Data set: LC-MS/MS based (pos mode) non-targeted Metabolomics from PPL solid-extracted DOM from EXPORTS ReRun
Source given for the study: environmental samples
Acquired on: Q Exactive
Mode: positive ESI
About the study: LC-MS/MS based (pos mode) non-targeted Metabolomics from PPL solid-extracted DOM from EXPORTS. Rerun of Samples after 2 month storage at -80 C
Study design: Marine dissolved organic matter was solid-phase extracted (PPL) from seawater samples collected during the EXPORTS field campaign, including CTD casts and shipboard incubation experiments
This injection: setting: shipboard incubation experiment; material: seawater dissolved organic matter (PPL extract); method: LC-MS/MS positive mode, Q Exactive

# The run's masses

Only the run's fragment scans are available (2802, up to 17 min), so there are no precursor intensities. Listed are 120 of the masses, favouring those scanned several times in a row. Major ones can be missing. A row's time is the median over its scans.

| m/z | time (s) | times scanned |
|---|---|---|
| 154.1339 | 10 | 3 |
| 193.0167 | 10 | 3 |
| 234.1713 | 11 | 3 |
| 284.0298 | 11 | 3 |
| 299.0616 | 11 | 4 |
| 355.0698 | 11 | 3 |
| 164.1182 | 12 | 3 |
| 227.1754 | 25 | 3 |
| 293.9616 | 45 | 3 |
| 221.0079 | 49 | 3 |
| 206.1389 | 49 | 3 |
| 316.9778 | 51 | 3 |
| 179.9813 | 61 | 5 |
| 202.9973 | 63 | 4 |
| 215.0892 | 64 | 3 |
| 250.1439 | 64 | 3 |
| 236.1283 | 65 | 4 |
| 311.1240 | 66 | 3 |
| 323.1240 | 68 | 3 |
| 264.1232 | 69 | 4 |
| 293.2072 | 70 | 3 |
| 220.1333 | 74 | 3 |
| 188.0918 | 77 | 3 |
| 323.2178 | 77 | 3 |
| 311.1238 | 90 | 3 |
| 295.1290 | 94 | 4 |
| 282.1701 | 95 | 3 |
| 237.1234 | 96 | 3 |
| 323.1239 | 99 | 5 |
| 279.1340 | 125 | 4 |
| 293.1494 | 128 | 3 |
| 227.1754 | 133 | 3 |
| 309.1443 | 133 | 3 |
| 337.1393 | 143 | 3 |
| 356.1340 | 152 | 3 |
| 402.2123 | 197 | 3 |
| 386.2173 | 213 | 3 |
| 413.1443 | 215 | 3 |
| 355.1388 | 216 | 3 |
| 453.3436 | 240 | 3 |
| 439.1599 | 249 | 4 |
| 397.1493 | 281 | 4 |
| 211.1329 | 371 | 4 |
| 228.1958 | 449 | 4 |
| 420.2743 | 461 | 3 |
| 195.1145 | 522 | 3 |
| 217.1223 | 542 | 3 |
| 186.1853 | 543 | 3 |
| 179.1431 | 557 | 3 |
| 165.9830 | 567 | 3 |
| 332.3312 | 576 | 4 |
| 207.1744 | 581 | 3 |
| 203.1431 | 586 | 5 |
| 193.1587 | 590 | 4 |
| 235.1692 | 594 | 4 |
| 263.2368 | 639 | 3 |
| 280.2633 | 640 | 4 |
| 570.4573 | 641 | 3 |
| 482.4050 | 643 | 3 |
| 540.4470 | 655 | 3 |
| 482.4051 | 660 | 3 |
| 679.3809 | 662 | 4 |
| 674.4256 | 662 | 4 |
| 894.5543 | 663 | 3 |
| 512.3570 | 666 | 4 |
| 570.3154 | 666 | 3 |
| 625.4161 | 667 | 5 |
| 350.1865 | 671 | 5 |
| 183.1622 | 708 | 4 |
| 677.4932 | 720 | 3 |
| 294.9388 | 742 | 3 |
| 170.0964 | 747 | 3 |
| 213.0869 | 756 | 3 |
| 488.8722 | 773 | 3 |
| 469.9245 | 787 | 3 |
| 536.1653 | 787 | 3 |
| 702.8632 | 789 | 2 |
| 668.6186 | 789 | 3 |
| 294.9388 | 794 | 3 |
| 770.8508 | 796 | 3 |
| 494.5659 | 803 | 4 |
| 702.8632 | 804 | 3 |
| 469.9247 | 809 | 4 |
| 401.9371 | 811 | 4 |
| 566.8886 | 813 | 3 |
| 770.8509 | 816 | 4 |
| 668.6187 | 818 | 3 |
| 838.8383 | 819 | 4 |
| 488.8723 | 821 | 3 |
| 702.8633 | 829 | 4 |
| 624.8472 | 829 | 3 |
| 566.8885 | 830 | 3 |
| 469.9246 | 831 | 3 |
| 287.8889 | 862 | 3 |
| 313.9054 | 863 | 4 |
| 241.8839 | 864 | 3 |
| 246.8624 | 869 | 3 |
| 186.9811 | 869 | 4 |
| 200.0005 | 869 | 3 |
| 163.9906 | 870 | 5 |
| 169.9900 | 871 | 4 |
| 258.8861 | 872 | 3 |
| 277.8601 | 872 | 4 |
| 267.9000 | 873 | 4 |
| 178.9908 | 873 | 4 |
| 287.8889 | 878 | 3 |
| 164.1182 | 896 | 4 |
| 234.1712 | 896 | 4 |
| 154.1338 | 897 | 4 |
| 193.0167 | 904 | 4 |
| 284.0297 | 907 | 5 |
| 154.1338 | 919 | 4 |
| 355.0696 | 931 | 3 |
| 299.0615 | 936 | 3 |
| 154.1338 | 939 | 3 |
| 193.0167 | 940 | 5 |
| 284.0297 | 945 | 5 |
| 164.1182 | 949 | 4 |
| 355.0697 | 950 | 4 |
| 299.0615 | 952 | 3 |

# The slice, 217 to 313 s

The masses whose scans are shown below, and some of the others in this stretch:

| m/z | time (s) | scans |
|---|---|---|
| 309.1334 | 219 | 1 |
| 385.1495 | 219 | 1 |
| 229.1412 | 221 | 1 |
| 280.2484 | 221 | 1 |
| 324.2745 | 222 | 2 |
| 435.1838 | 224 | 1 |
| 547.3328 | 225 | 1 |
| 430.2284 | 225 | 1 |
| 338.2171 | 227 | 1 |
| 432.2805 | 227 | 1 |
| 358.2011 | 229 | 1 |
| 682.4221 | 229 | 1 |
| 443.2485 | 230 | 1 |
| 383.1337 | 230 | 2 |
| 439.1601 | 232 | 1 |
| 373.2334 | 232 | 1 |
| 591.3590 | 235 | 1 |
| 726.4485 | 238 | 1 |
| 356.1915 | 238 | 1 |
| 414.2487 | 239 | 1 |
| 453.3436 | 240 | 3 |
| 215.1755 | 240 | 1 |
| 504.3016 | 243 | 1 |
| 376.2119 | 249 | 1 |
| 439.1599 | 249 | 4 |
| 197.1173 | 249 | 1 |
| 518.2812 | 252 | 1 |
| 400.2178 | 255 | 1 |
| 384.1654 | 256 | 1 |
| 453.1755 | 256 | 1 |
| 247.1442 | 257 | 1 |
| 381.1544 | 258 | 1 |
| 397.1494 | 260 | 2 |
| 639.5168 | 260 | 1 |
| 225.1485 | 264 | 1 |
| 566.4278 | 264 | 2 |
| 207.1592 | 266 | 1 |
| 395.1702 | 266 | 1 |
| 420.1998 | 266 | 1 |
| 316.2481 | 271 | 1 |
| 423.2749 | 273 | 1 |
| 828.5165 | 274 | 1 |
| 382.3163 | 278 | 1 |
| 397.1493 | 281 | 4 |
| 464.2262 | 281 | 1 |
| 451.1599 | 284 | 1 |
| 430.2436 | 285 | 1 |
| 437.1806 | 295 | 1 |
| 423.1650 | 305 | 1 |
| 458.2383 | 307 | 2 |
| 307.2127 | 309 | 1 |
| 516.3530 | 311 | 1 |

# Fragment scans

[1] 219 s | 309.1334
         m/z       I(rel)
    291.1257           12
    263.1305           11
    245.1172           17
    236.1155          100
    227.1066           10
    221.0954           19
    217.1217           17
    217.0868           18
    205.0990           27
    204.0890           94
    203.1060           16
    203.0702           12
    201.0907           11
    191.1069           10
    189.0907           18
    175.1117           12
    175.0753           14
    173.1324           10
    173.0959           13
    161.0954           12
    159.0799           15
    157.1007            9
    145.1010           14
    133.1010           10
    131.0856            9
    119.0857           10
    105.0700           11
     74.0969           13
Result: Best ion formula, uncertain: C16H21O6+. A better scan would help confirm this.

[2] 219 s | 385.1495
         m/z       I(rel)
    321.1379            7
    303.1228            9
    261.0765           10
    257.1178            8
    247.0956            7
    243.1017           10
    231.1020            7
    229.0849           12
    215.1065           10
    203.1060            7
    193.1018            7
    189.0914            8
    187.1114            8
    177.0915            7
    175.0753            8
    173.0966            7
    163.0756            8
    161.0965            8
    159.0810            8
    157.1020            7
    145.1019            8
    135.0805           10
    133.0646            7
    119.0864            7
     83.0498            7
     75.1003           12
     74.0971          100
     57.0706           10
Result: C18H25O9+; most likely C18H24O9 as [M+H]+. No structure assigned. Much of the strong signal is not assigned to this ion.

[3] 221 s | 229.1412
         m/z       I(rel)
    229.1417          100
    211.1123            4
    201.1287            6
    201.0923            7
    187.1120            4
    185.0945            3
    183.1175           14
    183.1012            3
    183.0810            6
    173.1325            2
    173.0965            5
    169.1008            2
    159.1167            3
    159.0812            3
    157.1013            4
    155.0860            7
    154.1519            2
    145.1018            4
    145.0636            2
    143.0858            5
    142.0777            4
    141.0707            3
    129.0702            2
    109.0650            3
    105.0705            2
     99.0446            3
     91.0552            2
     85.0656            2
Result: Unassigned.

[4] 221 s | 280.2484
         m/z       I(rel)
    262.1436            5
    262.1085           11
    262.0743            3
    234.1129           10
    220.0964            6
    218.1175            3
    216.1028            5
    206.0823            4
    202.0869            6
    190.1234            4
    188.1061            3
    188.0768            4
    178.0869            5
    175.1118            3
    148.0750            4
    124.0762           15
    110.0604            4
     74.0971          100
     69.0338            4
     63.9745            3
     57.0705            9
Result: Fragments with one fitting formula: 74.0971 C4H12N+.

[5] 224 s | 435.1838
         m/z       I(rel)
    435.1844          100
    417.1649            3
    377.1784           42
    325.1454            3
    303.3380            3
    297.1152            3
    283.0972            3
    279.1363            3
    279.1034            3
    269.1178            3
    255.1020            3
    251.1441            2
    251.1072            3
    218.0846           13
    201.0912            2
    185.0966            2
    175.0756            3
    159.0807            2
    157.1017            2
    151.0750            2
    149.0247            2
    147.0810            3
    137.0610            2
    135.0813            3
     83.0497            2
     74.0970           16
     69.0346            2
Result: [M+Na]+ of C17H32O11; best candidate, uncertain: COC(=O)COCCOCCOCCOCCOCCOCCOCC(=O)O. Estimated probability 0.66. Class: Carboxylic acids and derivatives. This ion alone may not settle the call.
Fragment ions:
69.0346: C4H5O+
83.0497: C5H7O+
135.0813: C9H11O+
137.0610: C8H9O2+
147.0810: C10H11O+
151.0750: C9H11O2+
157.1017: C12H13+
159.0807: C11H11O+
175.0756: C11H11O2+
185.0966: C13H13O+
201.0912: C13H13O2+
377.1784: C15H30NaO9+ (C2H2O2 lost)
435.1844: C17H32NaO11+ precursor

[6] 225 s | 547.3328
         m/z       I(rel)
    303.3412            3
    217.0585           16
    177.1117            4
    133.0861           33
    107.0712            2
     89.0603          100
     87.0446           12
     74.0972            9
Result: Likely dodecaethylene glycol, OCCOCCOCCOCCOCCOCCOCCOCCOCCOCCOCCOCCO (C24H50O13, [M+H]+). Estimated probability 0.82.
Chance of each structure for C24H50O13 [M+H]+:
dodecaethylene glycol, OCCOCCOCCOCCOCCOCCOCCOCCOCCOCCOCCOCCO, p=82%
none of these, p=18%
Fragment ions:
87.0446: C4H7O2+
89.0603: C4H9O2+
133.0861: C6H13O3+
177.1117: C8H17O4+

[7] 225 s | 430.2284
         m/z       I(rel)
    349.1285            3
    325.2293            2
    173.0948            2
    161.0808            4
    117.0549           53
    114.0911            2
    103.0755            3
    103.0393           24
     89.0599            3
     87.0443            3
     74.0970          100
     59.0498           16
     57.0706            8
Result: Comes out with scan 5, and the two masses fit one molecule, C17H32O11, as [M+Na]+ there and [M+NH4]+ here. That would make the ion C17H36NO11+.
Fragment ions:
57.0706: C4H9+
59.0498: C3H7O+
103.0393: C4H7O3+
117.0549: C5H9O3+
161.0808: C7H13O4+

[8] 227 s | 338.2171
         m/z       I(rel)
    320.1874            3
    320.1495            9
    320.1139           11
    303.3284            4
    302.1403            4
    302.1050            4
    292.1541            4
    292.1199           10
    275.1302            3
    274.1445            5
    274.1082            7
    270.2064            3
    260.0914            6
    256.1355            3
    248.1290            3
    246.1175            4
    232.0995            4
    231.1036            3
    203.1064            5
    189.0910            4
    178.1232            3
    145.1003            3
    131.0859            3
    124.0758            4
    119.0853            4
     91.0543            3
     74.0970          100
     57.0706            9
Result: Fragments with one fitting formula: 74.0970 C4H12N+. Candidate ion formulas, none certain: C15H32NO7+ 0.14.

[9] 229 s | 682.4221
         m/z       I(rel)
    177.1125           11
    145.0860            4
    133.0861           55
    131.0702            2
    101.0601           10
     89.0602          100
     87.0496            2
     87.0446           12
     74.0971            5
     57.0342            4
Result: C29H64NO16+; most likely C29H60O16 as [M+NH4]+. No structure assigned. Estimated probability 0.78.
Chance of each structure for C29H60O16 [M+NH4]+:
OCCOCCOCCOCCOCCOCCOCCOCC(O)COCCOCCOCCOCCOCCOCCO (in silico), p=9%
COC(O)COCCOCCOCCOCCOCCOCCOCCOCCOCCOCCOCCOCCOCCO, p=5%
OCCOCCOCCOCCOCCOCCOCC(O)CC(O)COCCOCCOCCOCCOCCOCCO (in silico), p=3%
none of these, p=83%
Fragment ions:
87.0446: C4H7O2+
89.0602: C4H9O2+
101.0601: C5H9O2+
133.0861: C6H13O3+
145.0860: C7H13O3+
177.1125: C8H17O4+

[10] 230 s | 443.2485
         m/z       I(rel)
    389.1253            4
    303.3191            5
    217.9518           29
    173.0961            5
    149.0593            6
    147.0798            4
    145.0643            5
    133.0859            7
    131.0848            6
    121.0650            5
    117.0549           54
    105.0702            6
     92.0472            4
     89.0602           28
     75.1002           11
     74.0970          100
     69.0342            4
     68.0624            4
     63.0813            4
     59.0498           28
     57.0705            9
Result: Best ion formula, uncertain: C19H39O11+. Much of the strong signal is not assigned to this ion.

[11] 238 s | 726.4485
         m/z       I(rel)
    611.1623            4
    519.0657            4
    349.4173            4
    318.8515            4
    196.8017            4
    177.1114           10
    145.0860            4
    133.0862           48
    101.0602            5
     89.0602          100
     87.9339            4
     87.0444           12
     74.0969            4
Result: C31H68NO17+; most likely C31H64O17 as [M+NH4]+. No structure assigned. Estimated probability 0.79. Class: Glycerolipids.
Chance of each structure for C31H64O17 [M+NH4]+:
OCCOCCOCCOCCOCCOCCOCCOCC(O)COCCOCCOCCOCCOCCOCCOCCO (in silico), p=7%
OCCOCCOCCOCCOCCOCCOCCOCCOCC(O)COCCOCCOCCOCCOCCOCCO (in silico), p=3%
none of these, p=90%
Fragment ions:
87.0444: C4H7O2+
89.0602: C4H9O2+
101.0602: C5H9O2+
133.0862: C6H13O3+
145.0860: C7H13O3+

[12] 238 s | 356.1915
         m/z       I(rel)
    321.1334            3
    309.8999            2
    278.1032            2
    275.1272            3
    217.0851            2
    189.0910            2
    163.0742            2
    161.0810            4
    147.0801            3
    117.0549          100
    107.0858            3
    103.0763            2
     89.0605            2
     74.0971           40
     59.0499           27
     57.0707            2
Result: Best ion formula, uncertain: C14H30NO9+. Estimated probability 0.78.
Fragment ions:
59.0499: C3H7O+
117.0549: C5H9O3+

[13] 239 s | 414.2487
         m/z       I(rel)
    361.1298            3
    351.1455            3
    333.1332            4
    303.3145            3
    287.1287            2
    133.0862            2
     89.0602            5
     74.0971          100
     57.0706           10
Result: Best ion formula, uncertain: C21H36NO7+. The call may need more than this one scan. Estimated probability 0.53.
Fragment ions:
57.0706: C4H9+
74.0971: C4H12N+
89.0602: C4H9O2+

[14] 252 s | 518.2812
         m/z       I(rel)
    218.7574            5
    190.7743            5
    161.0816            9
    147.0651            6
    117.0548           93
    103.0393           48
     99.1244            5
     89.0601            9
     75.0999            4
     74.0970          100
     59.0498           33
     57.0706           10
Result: Fragments with one fitting formula: 161.0816 C7H13O4+, 117.0548 C5H9O3+, 103.0393 C4H7O3+, 89.0601 C4H9O2+, 74.0970 C4H12N+. Candidate ion formulas, none certain: C21H44NO13+ 0.44.

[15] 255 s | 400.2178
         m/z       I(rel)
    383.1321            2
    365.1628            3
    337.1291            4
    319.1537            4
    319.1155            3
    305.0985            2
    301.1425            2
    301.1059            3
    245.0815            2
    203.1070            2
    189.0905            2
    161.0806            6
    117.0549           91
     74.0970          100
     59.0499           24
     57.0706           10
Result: Best ion formula, uncertain: C16H34NO10+. Estimated probability 0.78. Class: Carboxylic acids and derivatives.
Fragment ions:
57.0706: C4H9+
59.0499: C3H7O+
117.0549: C5H9O3+
161.0806: C7H13O4+

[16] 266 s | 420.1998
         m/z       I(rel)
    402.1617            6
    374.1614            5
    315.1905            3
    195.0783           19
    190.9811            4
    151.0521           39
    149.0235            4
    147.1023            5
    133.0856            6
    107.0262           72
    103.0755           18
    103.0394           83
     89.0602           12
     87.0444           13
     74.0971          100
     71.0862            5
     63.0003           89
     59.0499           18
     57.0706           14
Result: Fragments with one fitting formula: 147.1023 C7H15O3+, 103.0755 C5H11O2+, 103.0394 C4H7O3+, 89.0602 C4H9O2+, 87.0444 C4H7O2+, 74.0971 C4H12N+.

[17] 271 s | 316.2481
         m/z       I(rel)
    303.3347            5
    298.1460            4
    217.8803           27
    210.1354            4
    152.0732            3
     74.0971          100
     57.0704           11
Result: Composition C17H34NO4+; not identified further. A better scan would help confirm this. Estimated probability 0.92.
Fragment ions:
57.0704: C4H9+
74.0971: C4H12N+

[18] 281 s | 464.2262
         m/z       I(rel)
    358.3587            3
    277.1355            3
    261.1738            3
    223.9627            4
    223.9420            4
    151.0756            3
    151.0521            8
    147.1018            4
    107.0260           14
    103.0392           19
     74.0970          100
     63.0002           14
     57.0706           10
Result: Fragments with one fitting formula: 103.0392 C4H7O3+, 74.0970 C4H12N+.

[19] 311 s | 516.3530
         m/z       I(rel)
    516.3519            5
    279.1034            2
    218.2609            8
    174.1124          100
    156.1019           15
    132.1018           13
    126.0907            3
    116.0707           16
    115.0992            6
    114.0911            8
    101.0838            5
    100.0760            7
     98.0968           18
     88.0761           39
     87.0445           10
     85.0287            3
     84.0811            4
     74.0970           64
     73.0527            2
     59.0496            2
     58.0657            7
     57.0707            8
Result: Candidate ion formulas, none certain: C27H50NO8+ 0.76. If C27H50NO8+: assigned ions: 174.1124 C8H16NO3+, 156.1019 C8H14NO2+, 87.0445 C4H7O2+, 57.0707 C4H9+.

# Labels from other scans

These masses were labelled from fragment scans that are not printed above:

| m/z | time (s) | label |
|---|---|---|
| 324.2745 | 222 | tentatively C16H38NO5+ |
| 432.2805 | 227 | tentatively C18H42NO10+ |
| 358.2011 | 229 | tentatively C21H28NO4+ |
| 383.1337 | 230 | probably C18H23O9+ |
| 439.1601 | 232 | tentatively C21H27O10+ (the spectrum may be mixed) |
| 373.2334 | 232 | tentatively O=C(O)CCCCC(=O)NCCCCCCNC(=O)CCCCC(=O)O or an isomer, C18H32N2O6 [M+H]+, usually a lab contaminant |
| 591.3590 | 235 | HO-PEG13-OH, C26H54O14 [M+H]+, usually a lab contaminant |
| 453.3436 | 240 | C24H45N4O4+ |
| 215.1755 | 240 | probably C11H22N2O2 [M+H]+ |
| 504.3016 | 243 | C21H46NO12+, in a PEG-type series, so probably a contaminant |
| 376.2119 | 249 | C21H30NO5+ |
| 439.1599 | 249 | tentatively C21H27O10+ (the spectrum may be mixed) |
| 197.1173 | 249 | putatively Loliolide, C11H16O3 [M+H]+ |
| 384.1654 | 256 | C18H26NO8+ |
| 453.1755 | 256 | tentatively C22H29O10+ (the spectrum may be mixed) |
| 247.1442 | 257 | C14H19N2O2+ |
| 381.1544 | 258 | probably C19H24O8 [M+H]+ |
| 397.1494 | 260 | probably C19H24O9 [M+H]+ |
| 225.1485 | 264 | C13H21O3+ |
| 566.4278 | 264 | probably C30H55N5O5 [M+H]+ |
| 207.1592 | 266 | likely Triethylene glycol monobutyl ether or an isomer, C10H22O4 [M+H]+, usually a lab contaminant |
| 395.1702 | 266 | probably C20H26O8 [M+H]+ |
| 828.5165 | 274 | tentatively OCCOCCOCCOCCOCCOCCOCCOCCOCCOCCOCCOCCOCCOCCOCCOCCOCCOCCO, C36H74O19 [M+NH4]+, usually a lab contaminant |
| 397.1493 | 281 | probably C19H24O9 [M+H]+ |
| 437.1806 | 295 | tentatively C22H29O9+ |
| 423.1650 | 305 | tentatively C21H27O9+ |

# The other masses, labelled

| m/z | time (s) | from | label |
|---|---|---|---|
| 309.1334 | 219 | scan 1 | tentatively C16H21O6+ |
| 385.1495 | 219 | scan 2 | probably C18H24O9 [M+H]+ (the spectrum may be mixed) |
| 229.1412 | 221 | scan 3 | unknown |
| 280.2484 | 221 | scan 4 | unknown |
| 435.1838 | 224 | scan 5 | tentatively COC(=O)COCCOCCOCCOCCOCCOCCOCC(=O)O, C17H32O11 [M+Na]+, usually a lab contaminant |
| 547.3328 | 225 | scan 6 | likely dodecaethylene glycol, C24H50O13 [M+H]+, usually a lab contaminant |
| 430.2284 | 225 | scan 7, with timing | probably [M+NH4]+ of the molecule that gives 435.1838 (tentatively COC(=O)COCCOCCOCCOCCOCCOCCOCC(=O)O), usually a lab contaminant |
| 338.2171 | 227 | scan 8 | unknown |
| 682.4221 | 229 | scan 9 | probably C29H60O16 [M+NH4]+, in a PEG-type series, so probably a contaminant |
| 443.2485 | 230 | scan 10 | tentatively C19H39O11+ (the spectrum may be mixed), in a PEG-type series, so probably a contaminant |
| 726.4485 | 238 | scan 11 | probably C31H64O17 [M+NH4]+, in a PEG-type series, so probably a contaminant |
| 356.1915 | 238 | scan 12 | tentatively C14H30NO9+ |
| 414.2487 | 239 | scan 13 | tentatively C21H36NO7+ |
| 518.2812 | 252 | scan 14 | unknown |
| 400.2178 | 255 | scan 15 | tentatively C16H34NO10+ |
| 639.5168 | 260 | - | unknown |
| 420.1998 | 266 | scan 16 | unknown |
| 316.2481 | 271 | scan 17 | probably C17H34NO4+ |
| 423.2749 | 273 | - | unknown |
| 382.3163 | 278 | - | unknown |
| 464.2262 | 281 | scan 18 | unknown |
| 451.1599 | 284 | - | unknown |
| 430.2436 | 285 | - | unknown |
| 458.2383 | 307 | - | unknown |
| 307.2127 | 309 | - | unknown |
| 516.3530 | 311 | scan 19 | unknown |

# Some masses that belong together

- At 224 s, 2 masses probably come from one molecule, tentatively COC(=O)COCCOCCOCCOCCOCCOCCOCC(=O)O (C17H32O11), usually a lab contaminant: 435.1838 [M+Na]+ and 430.2284 [M+NH4]+.